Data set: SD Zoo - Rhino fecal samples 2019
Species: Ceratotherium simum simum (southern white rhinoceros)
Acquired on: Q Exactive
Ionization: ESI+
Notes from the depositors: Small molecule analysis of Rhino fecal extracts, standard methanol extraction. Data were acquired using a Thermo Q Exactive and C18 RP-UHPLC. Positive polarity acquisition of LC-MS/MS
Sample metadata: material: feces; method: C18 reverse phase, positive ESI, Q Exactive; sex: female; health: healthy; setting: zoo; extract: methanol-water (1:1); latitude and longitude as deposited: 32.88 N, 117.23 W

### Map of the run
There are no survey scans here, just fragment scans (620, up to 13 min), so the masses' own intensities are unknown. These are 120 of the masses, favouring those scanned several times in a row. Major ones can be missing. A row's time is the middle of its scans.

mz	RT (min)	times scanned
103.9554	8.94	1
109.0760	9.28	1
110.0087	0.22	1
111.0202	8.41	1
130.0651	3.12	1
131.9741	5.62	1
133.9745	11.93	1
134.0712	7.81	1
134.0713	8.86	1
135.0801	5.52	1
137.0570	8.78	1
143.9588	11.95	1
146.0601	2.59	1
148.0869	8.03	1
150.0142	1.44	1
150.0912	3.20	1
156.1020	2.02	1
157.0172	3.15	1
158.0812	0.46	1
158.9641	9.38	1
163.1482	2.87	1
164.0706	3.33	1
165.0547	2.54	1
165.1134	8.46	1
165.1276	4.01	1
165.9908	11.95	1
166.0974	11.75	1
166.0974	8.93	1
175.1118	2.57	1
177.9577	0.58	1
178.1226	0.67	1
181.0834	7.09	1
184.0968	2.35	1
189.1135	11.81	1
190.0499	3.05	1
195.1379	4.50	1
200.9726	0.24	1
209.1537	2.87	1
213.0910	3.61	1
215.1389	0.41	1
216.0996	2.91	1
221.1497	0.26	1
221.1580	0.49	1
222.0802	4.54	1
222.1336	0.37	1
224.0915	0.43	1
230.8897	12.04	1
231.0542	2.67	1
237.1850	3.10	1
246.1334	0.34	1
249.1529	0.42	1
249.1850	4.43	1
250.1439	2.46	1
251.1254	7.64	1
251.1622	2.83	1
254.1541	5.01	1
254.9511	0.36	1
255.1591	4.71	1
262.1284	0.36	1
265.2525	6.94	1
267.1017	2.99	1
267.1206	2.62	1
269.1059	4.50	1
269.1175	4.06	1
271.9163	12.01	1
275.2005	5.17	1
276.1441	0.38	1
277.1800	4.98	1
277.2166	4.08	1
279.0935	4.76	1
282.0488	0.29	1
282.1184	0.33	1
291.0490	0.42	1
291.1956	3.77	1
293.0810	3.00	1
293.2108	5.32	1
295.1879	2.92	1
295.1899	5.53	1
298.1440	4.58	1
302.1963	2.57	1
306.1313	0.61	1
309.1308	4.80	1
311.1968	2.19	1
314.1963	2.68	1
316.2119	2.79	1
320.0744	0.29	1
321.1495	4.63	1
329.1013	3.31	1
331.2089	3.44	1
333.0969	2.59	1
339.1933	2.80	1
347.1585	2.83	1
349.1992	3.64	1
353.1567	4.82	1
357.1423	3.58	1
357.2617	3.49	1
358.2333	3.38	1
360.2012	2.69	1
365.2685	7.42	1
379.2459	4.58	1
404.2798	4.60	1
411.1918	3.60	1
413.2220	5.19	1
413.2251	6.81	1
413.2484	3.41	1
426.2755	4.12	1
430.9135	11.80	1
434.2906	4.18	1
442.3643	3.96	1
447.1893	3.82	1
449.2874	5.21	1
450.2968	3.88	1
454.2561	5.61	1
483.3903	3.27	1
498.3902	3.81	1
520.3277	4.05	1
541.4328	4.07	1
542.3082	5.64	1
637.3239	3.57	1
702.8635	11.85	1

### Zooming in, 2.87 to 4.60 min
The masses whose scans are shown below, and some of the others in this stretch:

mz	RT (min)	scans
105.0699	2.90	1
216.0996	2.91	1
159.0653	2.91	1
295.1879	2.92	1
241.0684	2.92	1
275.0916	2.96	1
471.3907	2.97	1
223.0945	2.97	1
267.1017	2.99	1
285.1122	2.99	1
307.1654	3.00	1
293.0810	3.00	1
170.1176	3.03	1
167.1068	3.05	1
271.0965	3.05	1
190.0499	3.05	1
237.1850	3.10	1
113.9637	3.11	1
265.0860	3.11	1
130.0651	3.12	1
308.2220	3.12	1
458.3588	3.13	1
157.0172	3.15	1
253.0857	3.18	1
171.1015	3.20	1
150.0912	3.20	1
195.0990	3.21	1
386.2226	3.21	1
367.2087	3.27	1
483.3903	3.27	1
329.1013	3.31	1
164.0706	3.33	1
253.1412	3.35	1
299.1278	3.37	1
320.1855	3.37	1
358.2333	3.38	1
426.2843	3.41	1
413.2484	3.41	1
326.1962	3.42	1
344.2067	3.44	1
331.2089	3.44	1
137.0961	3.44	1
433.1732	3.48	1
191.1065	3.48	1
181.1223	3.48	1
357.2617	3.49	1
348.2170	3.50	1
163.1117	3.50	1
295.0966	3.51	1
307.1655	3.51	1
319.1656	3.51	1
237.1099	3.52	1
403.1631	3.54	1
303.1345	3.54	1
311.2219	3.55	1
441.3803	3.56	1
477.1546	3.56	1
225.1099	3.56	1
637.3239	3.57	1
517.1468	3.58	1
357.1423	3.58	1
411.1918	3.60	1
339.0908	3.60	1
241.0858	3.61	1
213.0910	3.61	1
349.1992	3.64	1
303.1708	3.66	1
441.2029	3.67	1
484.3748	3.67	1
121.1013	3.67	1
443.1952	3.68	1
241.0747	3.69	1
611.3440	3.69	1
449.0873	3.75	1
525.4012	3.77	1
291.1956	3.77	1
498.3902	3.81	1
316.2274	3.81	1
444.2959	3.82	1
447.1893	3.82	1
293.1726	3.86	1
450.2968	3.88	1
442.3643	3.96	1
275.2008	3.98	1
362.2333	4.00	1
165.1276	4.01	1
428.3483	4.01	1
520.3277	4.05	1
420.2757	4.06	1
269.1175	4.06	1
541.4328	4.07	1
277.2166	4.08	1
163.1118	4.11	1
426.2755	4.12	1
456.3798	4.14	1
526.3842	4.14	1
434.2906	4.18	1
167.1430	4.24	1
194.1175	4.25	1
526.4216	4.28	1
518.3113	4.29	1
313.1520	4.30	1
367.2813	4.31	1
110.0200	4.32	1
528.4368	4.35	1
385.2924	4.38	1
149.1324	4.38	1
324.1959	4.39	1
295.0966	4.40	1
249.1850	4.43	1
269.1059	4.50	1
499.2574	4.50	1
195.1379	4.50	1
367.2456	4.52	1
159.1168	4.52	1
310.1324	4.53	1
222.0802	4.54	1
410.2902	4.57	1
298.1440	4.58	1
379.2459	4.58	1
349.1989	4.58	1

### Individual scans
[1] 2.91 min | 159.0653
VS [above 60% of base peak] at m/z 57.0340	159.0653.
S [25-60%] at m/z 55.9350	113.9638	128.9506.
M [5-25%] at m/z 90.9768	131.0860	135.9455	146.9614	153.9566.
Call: Tentative composition C7H11O4+. May be an in-source fragment.

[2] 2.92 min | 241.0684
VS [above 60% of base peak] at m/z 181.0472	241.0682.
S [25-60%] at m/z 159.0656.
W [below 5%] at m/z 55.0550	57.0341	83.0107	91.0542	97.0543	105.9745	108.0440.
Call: [M+Na]+ of C9H14O6, probably triacetin, CC(=O)OCC(COC(C)=O)OC(C)=O.
Assigned peaks: 241.0682: C9H14NaO6+ (precursor); 181.0472: C7H10NaO4+; 159.0656: C7H11O4+; 83.0107: C2H4NaO2+; 57.0341: C3H5O+
Candidates for C9H14O6 [M+Na]+, with the chance of each: 90% triacetin, CC(=O)OCC(COC(C)=O)OC(C)=O; 10% other

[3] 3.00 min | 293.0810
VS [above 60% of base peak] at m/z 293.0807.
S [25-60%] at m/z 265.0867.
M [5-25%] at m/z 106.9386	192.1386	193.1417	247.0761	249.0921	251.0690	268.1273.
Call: Composition C18H13O4+; not identified further. This scan alone may not settle the call.

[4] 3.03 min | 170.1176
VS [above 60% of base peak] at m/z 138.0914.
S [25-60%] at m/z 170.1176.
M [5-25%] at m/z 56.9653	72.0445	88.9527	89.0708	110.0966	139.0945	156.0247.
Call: C9H16NO2+; most likely C9H15NO2 as [M+H]+. No structure assigned.
Assigned peaks: 170.1176: C9H16NO2+ (precursor); 138.0914: C8H12NO+; 110.0966: C7H12N+; 72.0445: C3H6NO+
Candidates for C9H15NO2 [M+H]+, with the chance of each: 13% methyl (2Z)-2-(4,4-dimethylpyrrolidin-2-ylidene)acetate, COC(=O)C=C1CC(C)(C)CN1; 87% other

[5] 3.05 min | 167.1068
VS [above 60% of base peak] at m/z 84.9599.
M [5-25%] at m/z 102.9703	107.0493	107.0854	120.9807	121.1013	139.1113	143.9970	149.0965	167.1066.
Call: Composition C10H15O2+; not identified further. Much of the strong signal is not assigned to this ion.

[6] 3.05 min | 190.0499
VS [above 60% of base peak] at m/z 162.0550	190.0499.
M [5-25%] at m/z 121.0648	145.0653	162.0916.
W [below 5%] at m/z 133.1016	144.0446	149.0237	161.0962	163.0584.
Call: Tentatively Kynurenic acid, O=C(O)c1cc(=O)c2ccccc2[nH]1 (C10H7NO3, [M+H]+). Class: Quinolines and derivatives.
Assigned peaks: 190.0499: C10H8NO3+ (precursor); 162.0550: C9H8NO2+
Candidates for C10H7NO3 [M+H]+, with the chance of each: 53% Kynurenic acid, O=C(O)c1cc(=O)c2ccccc2[nH]1; 7% 8-hydroxy-2-quinolinecarboxylic acid, O=C(O)c1ccc2cccc(O)c2n1; 40% other

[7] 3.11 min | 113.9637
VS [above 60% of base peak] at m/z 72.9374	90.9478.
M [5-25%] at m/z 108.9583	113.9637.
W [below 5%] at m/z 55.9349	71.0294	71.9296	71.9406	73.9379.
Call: Reads as iron adduct ion (FeC2H4NO+).

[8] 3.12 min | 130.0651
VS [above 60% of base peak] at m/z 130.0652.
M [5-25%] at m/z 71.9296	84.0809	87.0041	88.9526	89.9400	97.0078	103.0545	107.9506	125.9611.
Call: Tentative composition C9H8N+.

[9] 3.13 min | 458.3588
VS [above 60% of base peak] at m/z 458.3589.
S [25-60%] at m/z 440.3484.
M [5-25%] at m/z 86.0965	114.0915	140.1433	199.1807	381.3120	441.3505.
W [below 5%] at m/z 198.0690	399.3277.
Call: Tentative composition C24H48N3O5+.
Assigned peaks: 458.3589: C24H48N3O5+ (precursor); 440.3484: C24H46N3O4+; 381.3120: C22H41N2O3+; 199.1807: C11H23N2O+; 140.1433: C9H18N+; 114.0915: C6H12NO+; 86.0965: C5H12N+

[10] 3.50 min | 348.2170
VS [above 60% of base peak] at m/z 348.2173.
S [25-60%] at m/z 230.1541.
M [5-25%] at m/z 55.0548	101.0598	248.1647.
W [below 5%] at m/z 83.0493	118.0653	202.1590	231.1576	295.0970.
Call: Tentative composition C20H30NO4+.
Assigned peaks: 348.2173: C20H30NO4+ (precursor); 248.1647: C15H22NO2+; 230.1541: C15H20NO+; 202.1590: C14H20N+; 118.0653: C8H8N+; 101.0598: C5H9O2+; 83.0493: C5H7O+; 55.0548: C4H7+

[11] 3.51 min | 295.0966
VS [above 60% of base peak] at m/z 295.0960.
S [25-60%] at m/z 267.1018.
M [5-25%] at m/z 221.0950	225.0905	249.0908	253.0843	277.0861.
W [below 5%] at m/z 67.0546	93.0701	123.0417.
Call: Composition C18H15O4+; not identified further.
Assigned peaks: 295.0960: C18H15O4+ (precursor); 277.0861: C18H13O3+; 267.1018: C17H15O3+; 249.0908: C17H13O2+; 225.0905: C15H13O2+; 93.0701: C7H9+; 67.0546: C5H7+

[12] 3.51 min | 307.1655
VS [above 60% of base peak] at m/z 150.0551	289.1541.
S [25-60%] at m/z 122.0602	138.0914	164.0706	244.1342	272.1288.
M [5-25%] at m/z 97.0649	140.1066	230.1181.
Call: Composition C16H23N2O4+; not identified further.
Assigned peaks: 289.1541: C16H21N2O3+; 272.1288: C16H18NO3+; 244.1342: C15H18NO2+; 230.1181: C14H16NO2+; 164.0706: C9H10NO2+; 150.0551: C8H8NO2+; 140.1066: C8H14NO+; 138.0914: C8H12NO+; 122.0602: C7H8NO+; 97.0649: C6H9O+

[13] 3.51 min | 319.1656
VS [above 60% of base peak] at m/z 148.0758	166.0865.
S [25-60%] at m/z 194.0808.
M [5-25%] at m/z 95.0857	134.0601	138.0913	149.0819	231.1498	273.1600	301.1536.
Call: C17H23N2O4+; most likely C17H22N2O4 as [M+H]+. No structure assigned.
Assigned peaks: 273.1600: C16H21N2O2+; 231.1498: C14H19N2O+; 194.0808: C10H12NO3+; 166.0865: C9H12NO2+; 148.0758: C9H10NO+; 138.0913: C8H12NO+; 134.0601: C8H8NO+; 95.0857: C7H11+

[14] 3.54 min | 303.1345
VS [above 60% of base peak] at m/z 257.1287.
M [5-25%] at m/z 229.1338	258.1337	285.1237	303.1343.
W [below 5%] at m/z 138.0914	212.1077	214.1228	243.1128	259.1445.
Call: C16H19N2O4+; most likely C16H18N2O4 as [M+H]+. No structure assigned.
Assigned peaks: 303.1343: C16H19N2O4+ (precursor); 285.1237: C16H17N2O3+; 257.1287: C15H17N2O2+; 229.1338: C14H17N2O+
Candidates for C16H18N2O4 [M+H]+, with the chance of each: 10% C=CC1=C(C)C(=CC2=C(C)C(CCC(=O)O)C(=O)N2)NC1=O; 7% CCC1=C(C)C(=O)NC1=CC1=NC(=O)C(CCC(=O)O)=C1C (in silico); 83% other

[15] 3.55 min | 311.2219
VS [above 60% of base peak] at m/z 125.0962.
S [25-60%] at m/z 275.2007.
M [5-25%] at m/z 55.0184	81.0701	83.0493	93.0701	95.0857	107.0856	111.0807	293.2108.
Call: Composition C18H31O4+; not identified further.
Assigned peaks: 293.2108: C18H29O3+; 275.2007: C18H27O2+; 125.0962: C8H13O+; 111.0807: C7H11O+; 107.0856: C8H11+; 95.0857: C7H11+; 93.0701: C7H9+; 83.0493: C5H7O+; 81.0701: C6H9+; 55.0184: C3H3O+

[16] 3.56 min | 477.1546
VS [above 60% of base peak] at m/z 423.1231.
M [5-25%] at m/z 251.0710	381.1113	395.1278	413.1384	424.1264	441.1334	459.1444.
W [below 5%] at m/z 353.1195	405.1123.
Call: C27H25O8+; most likely C27H24O8 as [M+H]+. No structure assigned.
Assigned peaks: 459.1444: C27H23O7+; 441.1334: C27H21O6+; 423.1231: C27H19O5+; 413.1384: C26H21O5+; 405.1123: C27H17O4+; 395.1278: C26H19O4+; 381.1113: C25H17O4+; 251.0710: C16H11O3+

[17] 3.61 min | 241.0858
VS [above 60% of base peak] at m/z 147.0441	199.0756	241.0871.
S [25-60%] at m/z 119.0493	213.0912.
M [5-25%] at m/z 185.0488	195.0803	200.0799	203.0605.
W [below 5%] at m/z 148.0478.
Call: C15H13O3+; most likely C15H12O3 as [M+H]+. No structure assigned.
Assigned peaks: 241.0871: C15H13O3+ (precursor); 213.0912: C14H13O2+; 199.0756: C13H11O2+; 195.0803: C14H11O+; 147.0441: C9H7O2+; 119.0493: C8H7O+
Candidates for C15H12O3 [M+H]+, with the chance of each: 6% 2,3-bis(4-hydroxyphenyl)prop-2-enal, O=CC(=Cc1ccc(O)cc1)c1ccc(O)cc1; 3% 3,3-bis(4-hydroxyphenyl)prop-2-enal, O=CC=C(c1ccc(O)cc1)c1ccc(O)cc1; 3% 3-(4-hydroxyphenyl)-1H-isochromen-7-ol, Oc1ccc(C2=Cc3ccc(O)cc3CO2)cc1; 88% other

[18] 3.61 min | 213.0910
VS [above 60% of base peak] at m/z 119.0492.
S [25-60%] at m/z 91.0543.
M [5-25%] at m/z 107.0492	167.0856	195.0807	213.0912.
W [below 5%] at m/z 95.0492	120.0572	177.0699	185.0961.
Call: Composition C14H13O2+; not identified further. Class: Stilbenes.
Assigned peaks: 213.0912: C14H13O2+ (precursor); 195.0807: C14H11O+; 177.0699: C14H9+; 167.0856: C13H11+; 119.0492: C8H7O+; 107.0492: C7H7O+; 91.0543: C7H7+

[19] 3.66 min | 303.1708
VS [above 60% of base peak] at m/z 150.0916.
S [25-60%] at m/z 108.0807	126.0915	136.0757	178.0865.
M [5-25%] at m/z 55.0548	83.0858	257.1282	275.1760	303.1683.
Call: Composition C17H23N2O3+; not identified further.
Assigned peaks: 303.1683: C17H23N2O3+ (precursor); 275.1760: C16H23N2O2+; 257.1282: C15H17N2O2+; 178.0865: C10H12NO2+; 150.0916: C9H12NO+; 136.0757: C8H10NO+; 126.0915: C7H12NO+; 108.0807: C7H10N+; 83.0858: C6H11+; 55.0548: C4H7+

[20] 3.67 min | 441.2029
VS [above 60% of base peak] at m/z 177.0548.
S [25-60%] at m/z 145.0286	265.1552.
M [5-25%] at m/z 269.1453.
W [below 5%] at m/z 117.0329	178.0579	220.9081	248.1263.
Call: Formula C24H28N2O6, ion [M+H]+. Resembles Diferuloyl putrescine (COc1cc(C=CC(=O)NCCCCNC(=O)C=Cc2ccc(O)c(OC)c2)ccc1O) but not peak for peak; possibly an isomer.
Assigned peaks: 265.1552: C14H21N2O3+; 177.0548: C10H9O3+; 145.0286: C9H5O2+; 117.0329: C8H5O+

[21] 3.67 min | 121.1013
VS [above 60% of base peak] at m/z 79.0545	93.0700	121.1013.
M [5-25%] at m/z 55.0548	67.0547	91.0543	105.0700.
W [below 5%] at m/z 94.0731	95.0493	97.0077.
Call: Composition C9H13+; not identified further.
Assigned peaks: 121.1013: C9H13+ (precursor); 105.0700: C8H9+; 93.0700: C7H9+; 91.0543: C7H7+; 79.0545: C6H7+; 67.0547: C5H7+; 55.0548: C4H7+

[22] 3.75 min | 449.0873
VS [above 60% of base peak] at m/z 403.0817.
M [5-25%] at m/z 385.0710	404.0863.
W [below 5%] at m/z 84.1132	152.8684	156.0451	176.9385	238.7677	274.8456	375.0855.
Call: C24H17O9+; most likely C24H16O9 as [M+H]+. No structure assigned.
Assigned peaks: 403.0817: C23H15O7+; 385.0710: C23H13O6+
Candidates for C24H16O9 [M+H]+, with the chance of each: 4% CC(C(=O)O)c1c(O)cc2c(c1C(=O)O)C1(OC(=O)c3ccccc31)c1ccc(O)cc1O2; 4% 11-O-Demethyl-6-deoxypradinone I, Cc1cc2c(c(O)c1C(=O)O)-c1c(cc3c(c1O)C(=O)c1cc(O)cc(O)c1C3=O)CC2O; 4% CC(C(=O)O)c1ccc2c(c1C(=O)O)C(=O)OC21c2ccc(O)cc2Oc2cc(O)ccc21; 88% other

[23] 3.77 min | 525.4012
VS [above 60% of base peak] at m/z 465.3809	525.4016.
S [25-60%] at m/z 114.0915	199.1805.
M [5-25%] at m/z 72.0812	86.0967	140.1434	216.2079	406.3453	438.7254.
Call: Candidate ion formulas, none certain: C28H53N4O5+ 0.51. The first would be C28H52N4O5 as [M+H]+. Assuming C28H53N4O5+: fragment formulas: 465.3809 C26H49N4O3+, 216.2079 C11H26N3O+, 199.1805 C11H23N2O+, 140.1434 C9H18N+, 114.0915 C6H12NO+, 86.0967 C5H12N+, 72.0812 C4H10N+. Neutral losses: C2H4O2 to 465.3809.

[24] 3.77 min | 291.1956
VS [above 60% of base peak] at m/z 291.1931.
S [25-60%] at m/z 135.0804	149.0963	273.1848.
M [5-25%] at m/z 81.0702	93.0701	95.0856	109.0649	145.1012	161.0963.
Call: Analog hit: FA 18:3;O2 | [M+H-H2O]+ | delta -2.0157 | -H2. Ion formula C18H27O3+. The formula is firmer than the structure.
Assigned peaks: 291.1931: C18H27O3+ (precursor); 273.1848: C18H25O2+; 161.0963: C11H13O+; 149.0963: C10H13O+; 145.1012: C11H13+; 135.0804: C9H11O+; 109.0649: C7H9O+; 95.0856: C7H11+; 93.0701: C7H9+; 81.0702: C6H9+

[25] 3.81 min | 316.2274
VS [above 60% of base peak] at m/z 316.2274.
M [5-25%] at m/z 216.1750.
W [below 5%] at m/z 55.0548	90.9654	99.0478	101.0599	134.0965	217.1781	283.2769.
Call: Composition C20H30NO2+; not identified further.
Assigned peaks: 316.2274: C20H30NO2+ (precursor); 216.1750: C15H22N+; 134.0965: C9H12N+; 101.0599: C5H9O2+; 55.0548: C4H7+

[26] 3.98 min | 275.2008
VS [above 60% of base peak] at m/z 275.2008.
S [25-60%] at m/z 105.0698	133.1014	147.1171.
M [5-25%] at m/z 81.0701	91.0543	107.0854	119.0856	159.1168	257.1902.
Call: Composition C18H27O2+; not identified further. Class: Fatty Acyls.
Assigned peaks: 275.2008: C18H27O2+ (precursor); 257.1902: C18H25O+; 159.1168: C12H15+; 147.1171: C11H15+; 133.1014: C10H13+; 119.0856: C9H11+; 107.0854: C8H11+; 105.0698: C8H9+; 91.0543: C7H7+; 81.0701: C6H9+

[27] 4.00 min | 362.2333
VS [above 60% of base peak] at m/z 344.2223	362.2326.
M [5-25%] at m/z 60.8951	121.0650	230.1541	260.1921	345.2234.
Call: Tentative composition C21H32NO4+.
Assigned peaks: 362.2326: C21H32NO4+ (precursor); 344.2223: C21H30NO3+; 230.1541: C15H20NO+; 121.0650: C8H9O+

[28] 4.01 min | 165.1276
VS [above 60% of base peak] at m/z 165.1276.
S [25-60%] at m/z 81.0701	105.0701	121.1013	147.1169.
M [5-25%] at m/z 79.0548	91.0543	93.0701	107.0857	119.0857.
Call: Composition C11H17O+; not identified further. Class: Organooxygen compounds.
Assigned peaks: 165.1276: C11H17O+ (precursor); 147.1169: C11H15+; 121.1013: C9H13+; 119.0857: C9H11+; 107.0857: C8H11+; 105.0701: C8H9+; 93.0701: C7H9+; 91.0543: C7H7+; 81.0701: C6H9+; 79.0548: C6H7+

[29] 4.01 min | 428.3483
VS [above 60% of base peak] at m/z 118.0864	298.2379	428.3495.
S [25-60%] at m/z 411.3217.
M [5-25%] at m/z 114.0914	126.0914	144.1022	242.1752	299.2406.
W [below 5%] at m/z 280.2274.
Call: Tentative composition C23H46N3O4+.
Assigned peaks: 428.3495: C23H46N3O4+ (precursor); 411.3217: C23H43N2O4+; 298.2379: C17H32NO3+; 280.2274: C17H30NO2+; 242.1752: C13H24NO3+; 144.1022: C7H14NO2+; 126.0914: C7H12NO+; 118.0864: C5H12NO2+; 114.0914: C6H12NO+
Candidates for C23H45N3O4 [M+H]+, with the chance of each: 18% CC(=O)NCCCCNCCCNC(=O)CCCCCCCCCCCCC(=O)O (in silico); 82% other

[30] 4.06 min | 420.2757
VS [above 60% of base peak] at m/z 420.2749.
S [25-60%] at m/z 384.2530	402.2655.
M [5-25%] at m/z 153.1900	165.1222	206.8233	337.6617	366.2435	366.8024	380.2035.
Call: Composition C24H38NO5+; not identified further. This scan alone may not settle the call.

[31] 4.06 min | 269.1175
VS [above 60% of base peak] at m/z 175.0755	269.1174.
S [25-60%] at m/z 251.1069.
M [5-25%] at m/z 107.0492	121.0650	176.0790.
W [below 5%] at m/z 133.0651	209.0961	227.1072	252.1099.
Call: Composition C17H17O3+; not identified further.
Assigned peaks: 269.1174: C17H17O3+ (precursor); 251.1069: C17H15O2+; 175.0755: C11H11O2+; 133.0651: C9H9O+; 121.0650: C8H9O+; 107.0492: C7H7O+

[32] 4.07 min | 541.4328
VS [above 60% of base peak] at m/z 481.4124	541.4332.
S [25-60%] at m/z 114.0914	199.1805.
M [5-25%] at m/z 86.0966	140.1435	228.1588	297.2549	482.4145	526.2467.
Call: Neutral losses: C2H4O2 to 481.4124. Low-mass fragments fit 140.1435 C9H18N+, 114.0914 C6H12NO+, 86.0966 C5H12N+.

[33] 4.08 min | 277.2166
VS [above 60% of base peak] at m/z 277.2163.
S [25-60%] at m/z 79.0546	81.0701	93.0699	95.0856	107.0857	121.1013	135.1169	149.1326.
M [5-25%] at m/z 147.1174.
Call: Composition C18H29O2+; not identified further.
Assigned peaks: 277.2163: C18H29O2+ (precursor); 149.1326: C11H17+; 147.1174: C11H15+; 135.1169: C10H15+; 121.1013: C9H13+; 107.0857: C8H11+; 95.0856: C7H11+; 93.0699: C7H9+; 81.0701: C6H9+; 79.0546: C6H7+

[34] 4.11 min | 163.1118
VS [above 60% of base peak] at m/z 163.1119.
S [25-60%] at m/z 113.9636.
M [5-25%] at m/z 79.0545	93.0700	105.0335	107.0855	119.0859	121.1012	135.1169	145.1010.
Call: Composition C11H15O+; not identified further.
Assigned peaks: 163.1119: C11H15O+ (precursor); 145.1010: C11H13+; 135.1169: C10H15+; 121.1012: C9H13+; 119.0859: C9H11+; 107.0855: C8H11+; 105.0335: C7H5O+; 93.0700: C7H9+; 79.0545: C6H7+

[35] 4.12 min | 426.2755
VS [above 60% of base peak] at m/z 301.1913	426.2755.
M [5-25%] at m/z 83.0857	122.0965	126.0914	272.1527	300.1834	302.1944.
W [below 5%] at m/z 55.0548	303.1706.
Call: Tentative composition C25H36N3O3+.
Assigned peaks: 426.2755: C25H36N3O3+ (precursor); 301.1913: C18H25N2O2+; 126.0914: C7H12NO+; 122.0965: C8H12N+; 83.0857: C6H11+; 55.0548: C4H7+

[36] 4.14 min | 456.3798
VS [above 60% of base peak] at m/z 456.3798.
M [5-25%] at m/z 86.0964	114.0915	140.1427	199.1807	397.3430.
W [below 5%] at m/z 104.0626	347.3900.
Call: C25H50N3O4+; most likely C25H49N3O4 as [M+H]+. No structure assigned.
Assigned peaks: 456.3798: C25H50N3O4+ (precursor); 397.3430: C23H45N2O3+; 199.1807: C11H23N2O+; 140.1427: C9H18N+; 114.0915: C6H12NO+; 104.0626: C8H8+•; 86.0964: C5H12N+
Candidates for C25H49N3O4 [M+H]+, with the chance of each: 21% CC(=O)NCCCCNCCCCCNC(=O)CCCCCCCCCCCCC(=O)O (in silico); 79% other

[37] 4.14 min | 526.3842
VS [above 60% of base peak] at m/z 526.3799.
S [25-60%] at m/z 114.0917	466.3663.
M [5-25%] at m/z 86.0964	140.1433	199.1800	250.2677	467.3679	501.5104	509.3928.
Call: Low-mass fragments fit 140.1433 C9H18N+, 114.0917 C6H12NO+, 86.0964 C5H12N+.

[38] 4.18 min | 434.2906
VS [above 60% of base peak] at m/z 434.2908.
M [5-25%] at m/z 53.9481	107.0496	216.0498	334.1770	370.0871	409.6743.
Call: Tentative composition C25H40NO5+. This scan alone may not settle the call.

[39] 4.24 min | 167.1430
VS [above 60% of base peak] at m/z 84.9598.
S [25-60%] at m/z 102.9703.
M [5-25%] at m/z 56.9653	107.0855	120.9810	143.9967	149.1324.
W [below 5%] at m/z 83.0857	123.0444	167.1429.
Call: Composition C11H19O+; not identified further. Much of the strong signal is not assigned to this ion.

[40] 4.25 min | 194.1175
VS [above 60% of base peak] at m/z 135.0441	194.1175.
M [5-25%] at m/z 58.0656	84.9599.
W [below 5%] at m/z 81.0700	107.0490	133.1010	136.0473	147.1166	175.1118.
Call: Tentatively (4-carboxyphenyl)methyl-trimethylazanium, C[N+](C)(C)Cc1ccc(C(=O)O)cc1 (C11H16NO2, [M]+).
Assigned peaks: 194.1175: C11H16NO2+ (precursor); 135.0441: C8H7O2+; 107.0490: C7H7O+; 81.0700: C6H9+; 58.0656: C3H8N+
Candidates for C11H16NO2 [M]+, with the chance of each: 55% (4-carboxyphenyl)methyl-trimethylazanium, C[N+](C)(C)Cc1ccc(C(=O)O)cc1; 6% (3-carboxyphenyl)methyl-trimethylazanium, C[N+](C)(C)Cc1cccc(C(=O)O)c1; 39% other

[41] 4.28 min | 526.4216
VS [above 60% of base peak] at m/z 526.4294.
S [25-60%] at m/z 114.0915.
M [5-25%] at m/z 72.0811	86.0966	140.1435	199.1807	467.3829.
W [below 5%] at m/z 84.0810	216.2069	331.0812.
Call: Candidate ion formulas, none certain: C29H56N3O5+ 0.47. Low-mass fragments fit 140.1435 C9H18N+, 114.0915 C6H12NO+, 86.0966 C5H12N+, 84.0810 C5H10N+, 72.0811 C4H10N+.

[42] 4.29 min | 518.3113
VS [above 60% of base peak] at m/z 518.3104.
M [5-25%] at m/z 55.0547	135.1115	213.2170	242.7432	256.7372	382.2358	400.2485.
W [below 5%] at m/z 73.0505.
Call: Tentative composition C29H44NO7+.
Assigned peaks: 518.3104: C29H44NO7+ (precursor); 400.2485: C24H34NO4+; 382.2358: C21H34O6+•; 55.0547: C4H7+
Candidates for C29H43NO7 [M+H]+, with the chance of each: 12% CCC(O)CC(=O)OC(C)C1=CCC23OCCN(C)CC12CC(O)C12OC4(O)CCC1(C)C(CC=C32)C4; 88% other

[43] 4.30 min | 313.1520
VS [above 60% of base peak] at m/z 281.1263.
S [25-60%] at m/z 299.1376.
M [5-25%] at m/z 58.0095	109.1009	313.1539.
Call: C16H22N2NaO3+; most likely C16H22N2O3 as [M+Na]+. No structure assigned.
Assigned peaks: 313.1539: C16H22N2NaO3+ (precursor); 299.1376: C15H20N2NaO3+; 281.1263: C15H18N2NaO2+; 109.1009: C8H13+

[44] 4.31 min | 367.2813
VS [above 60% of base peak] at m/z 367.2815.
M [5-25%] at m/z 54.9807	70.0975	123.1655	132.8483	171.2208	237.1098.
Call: Tentative composition C20H40NaO4+. This scan alone may not settle the call.

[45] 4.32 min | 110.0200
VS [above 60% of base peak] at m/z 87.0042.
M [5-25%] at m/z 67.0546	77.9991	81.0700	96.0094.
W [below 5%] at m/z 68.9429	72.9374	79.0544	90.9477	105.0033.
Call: No confident match or formula.

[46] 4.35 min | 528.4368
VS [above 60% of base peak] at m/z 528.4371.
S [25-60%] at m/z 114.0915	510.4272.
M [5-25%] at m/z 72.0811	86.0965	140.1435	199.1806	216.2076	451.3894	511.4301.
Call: C29H58N3O5+; most likely C29H57N3O5 as [M+H]+. No structure assigned.
Assigned peaks: 528.4371: C29H58N3O5+ (precursor); 510.4272: C29H56N3O4+; 451.3894: C27H51N2O3+; 216.2076: C11H26N3O+; 199.1806: C11H23N2O+; 140.1435: C9H18N+; 114.0915: C6H12NO+; 86.0965: C5H12N+; 72.0811: C4H10N+

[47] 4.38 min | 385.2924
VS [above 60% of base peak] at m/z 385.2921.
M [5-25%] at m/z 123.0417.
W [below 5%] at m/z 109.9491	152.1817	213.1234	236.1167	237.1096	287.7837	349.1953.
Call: Tentative composition C20H42NaO5+. Another ion of the same compound would help confirm this.

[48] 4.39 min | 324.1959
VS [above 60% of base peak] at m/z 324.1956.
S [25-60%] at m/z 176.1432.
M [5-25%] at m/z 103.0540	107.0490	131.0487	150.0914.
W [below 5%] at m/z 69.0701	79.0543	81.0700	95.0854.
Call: Composition C21H26NO2+; not identified further. This scan alone may not settle the call.
Assigned peaks: 324.1956: C21H26NO2+ (precursor); 176.1432: C12H18N+; 150.0914: C9H12NO+; 131.0487: C9H7O+; 107.0490: C7H7O+; 103.0540: C8H7+; 95.0854: C7H11+; 81.0700: C6H9+; 79.0543: C6H7+; 69.0701: C5H9+

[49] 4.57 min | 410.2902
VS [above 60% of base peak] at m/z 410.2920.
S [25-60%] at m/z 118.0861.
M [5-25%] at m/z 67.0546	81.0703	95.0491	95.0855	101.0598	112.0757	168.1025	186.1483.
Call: Tentative composition C23H40NO5+.
Assigned peaks: 410.2920: C23H40NO5+ (precursor); 186.1483: C10H20NO2+; 168.1025: C9H14NO2+; 118.0861: C5H12NO2+; 112.0757: C6H10NO+; 101.0598: C5H9O2+; 95.0855: C7H11+; 95.0491: C6H7O+; 81.0703: C6H9+; 67.0546: C5H7+

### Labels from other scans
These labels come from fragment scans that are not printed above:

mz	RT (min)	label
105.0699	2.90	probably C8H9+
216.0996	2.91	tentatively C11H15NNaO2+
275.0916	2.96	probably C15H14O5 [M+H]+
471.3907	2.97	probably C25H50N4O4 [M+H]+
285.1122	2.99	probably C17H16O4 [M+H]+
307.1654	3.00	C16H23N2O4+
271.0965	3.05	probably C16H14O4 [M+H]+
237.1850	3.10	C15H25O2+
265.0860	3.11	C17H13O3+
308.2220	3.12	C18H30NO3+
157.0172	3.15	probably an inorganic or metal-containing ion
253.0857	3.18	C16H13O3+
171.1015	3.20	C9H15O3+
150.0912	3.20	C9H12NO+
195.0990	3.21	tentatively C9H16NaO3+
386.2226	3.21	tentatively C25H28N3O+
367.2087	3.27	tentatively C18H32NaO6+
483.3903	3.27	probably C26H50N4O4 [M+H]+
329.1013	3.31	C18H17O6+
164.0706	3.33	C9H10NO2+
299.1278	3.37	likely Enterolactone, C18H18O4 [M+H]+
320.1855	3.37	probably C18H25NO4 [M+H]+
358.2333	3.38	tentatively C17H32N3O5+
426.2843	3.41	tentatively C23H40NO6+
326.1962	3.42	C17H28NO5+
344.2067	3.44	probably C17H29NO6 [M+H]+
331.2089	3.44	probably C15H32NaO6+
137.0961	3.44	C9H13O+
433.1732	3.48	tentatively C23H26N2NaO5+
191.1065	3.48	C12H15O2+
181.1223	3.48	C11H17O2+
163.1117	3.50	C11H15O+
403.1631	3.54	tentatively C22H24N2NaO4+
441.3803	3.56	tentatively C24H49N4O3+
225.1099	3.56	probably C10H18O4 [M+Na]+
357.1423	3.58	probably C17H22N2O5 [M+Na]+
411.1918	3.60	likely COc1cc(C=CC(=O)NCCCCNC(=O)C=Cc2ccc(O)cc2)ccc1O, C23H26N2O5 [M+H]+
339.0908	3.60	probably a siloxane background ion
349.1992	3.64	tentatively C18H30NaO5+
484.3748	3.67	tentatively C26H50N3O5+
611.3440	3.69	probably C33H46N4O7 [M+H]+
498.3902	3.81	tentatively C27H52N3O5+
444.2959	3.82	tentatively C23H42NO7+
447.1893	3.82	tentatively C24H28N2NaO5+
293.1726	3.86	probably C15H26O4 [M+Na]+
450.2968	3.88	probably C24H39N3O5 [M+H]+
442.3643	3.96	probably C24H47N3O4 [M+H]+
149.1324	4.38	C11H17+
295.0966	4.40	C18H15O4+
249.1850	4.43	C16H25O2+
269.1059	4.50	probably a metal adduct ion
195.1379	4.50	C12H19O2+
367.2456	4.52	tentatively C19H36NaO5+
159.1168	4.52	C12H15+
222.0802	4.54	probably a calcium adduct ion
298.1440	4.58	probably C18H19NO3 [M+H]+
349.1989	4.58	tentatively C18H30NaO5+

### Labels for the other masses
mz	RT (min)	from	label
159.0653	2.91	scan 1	tentatively C7H11O4+
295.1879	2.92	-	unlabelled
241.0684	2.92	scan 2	likely triacetin, C9H14O6 [M+Na]+
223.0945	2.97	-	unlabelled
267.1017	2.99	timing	probably [M+H-H2O]+ of the molecule that gives 285.1122 (C17H16O4)
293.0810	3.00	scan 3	probably C18H13O4+
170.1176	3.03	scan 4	probably C9H15NO2 [M+H]+
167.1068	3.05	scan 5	probably C10H15O2+ (the spectrum may be mixed)
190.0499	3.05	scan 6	tentatively Kynurenic acid, C10H7NO3 [M+H]+
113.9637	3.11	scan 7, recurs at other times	probably an iron adduct ion (perhaps background, or a peak's tail)
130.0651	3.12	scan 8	tentatively C9H8N+
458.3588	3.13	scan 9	tentatively C24H48N3O5+
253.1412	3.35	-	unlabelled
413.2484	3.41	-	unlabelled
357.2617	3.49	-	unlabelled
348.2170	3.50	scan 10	tentatively C20H30NO4+
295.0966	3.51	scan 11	C18H15O4+
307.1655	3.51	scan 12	C16H23N2O4+
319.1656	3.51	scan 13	probably C17H22N2O4 [M+H]+
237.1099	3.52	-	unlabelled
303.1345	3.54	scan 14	probably C16H18N2O4 [M+H]+
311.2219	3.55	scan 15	C18H31O4+
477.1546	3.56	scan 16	probably C27H24O8 [M+H]+
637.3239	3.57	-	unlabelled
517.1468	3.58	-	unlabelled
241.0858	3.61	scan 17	probably C15H12O3 [M+H]+
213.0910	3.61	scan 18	C14H13O2+
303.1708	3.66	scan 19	C17H23N2O3+
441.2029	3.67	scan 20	tentatively Diferuloyl putrescine or an isomer, C24H28N2O6 [M+H]+
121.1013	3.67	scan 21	C9H13+
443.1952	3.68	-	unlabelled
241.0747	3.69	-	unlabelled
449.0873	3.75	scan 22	probably C24H16O9 [M+H]+
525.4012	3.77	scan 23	unlabelled
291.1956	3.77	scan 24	C18H27O3+
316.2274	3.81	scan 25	C20H30NO2+
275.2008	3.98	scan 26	C18H27O2+
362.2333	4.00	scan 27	tentatively C21H32NO4+
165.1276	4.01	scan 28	C11H17O+
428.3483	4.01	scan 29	tentatively C23H46N3O4+
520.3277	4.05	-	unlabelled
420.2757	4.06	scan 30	probably C24H38NO5+
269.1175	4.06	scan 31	C17H17O3+
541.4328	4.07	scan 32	unlabelled
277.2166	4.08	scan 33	C18H29O2+
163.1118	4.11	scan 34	C11H15O+
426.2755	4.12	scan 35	tentatively C25H36N3O3+
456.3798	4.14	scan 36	probably C25H49N3O4 [M+H]+
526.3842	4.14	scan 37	unlabelled
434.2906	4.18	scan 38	tentatively C25H40NO5+
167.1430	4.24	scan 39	probably C11H19O+ (the spectrum may be mixed)
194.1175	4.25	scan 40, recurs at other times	tentatively (4-carboxyphenyl)methyl-trimethylazanium, C11H16NO2 [M]+, usually a lab contaminant (perhaps background, or a peak's tail)
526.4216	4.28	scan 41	unlabelled
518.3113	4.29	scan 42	tentatively C29H44NO7+
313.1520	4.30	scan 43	probably C16H22N2O3 [M+Na]+
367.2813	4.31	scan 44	tentatively C20H40NaO4+
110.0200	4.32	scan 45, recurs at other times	unlabelled (perhaps background, or a peak's tail)
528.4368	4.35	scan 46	probably C29H57N3O5 [M+H]+
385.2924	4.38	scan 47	tentatively C20H42NaO5+
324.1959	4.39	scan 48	probably C21H26NO2+
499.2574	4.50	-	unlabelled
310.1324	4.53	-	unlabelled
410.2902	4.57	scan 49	tentatively C23H40NO5+
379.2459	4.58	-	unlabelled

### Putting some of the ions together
- At 2.99 min, 2 masses probably come from one molecule, C17H16O4: 285.1122 [M+H]+ and 267.1017 [M+H-H2O]+.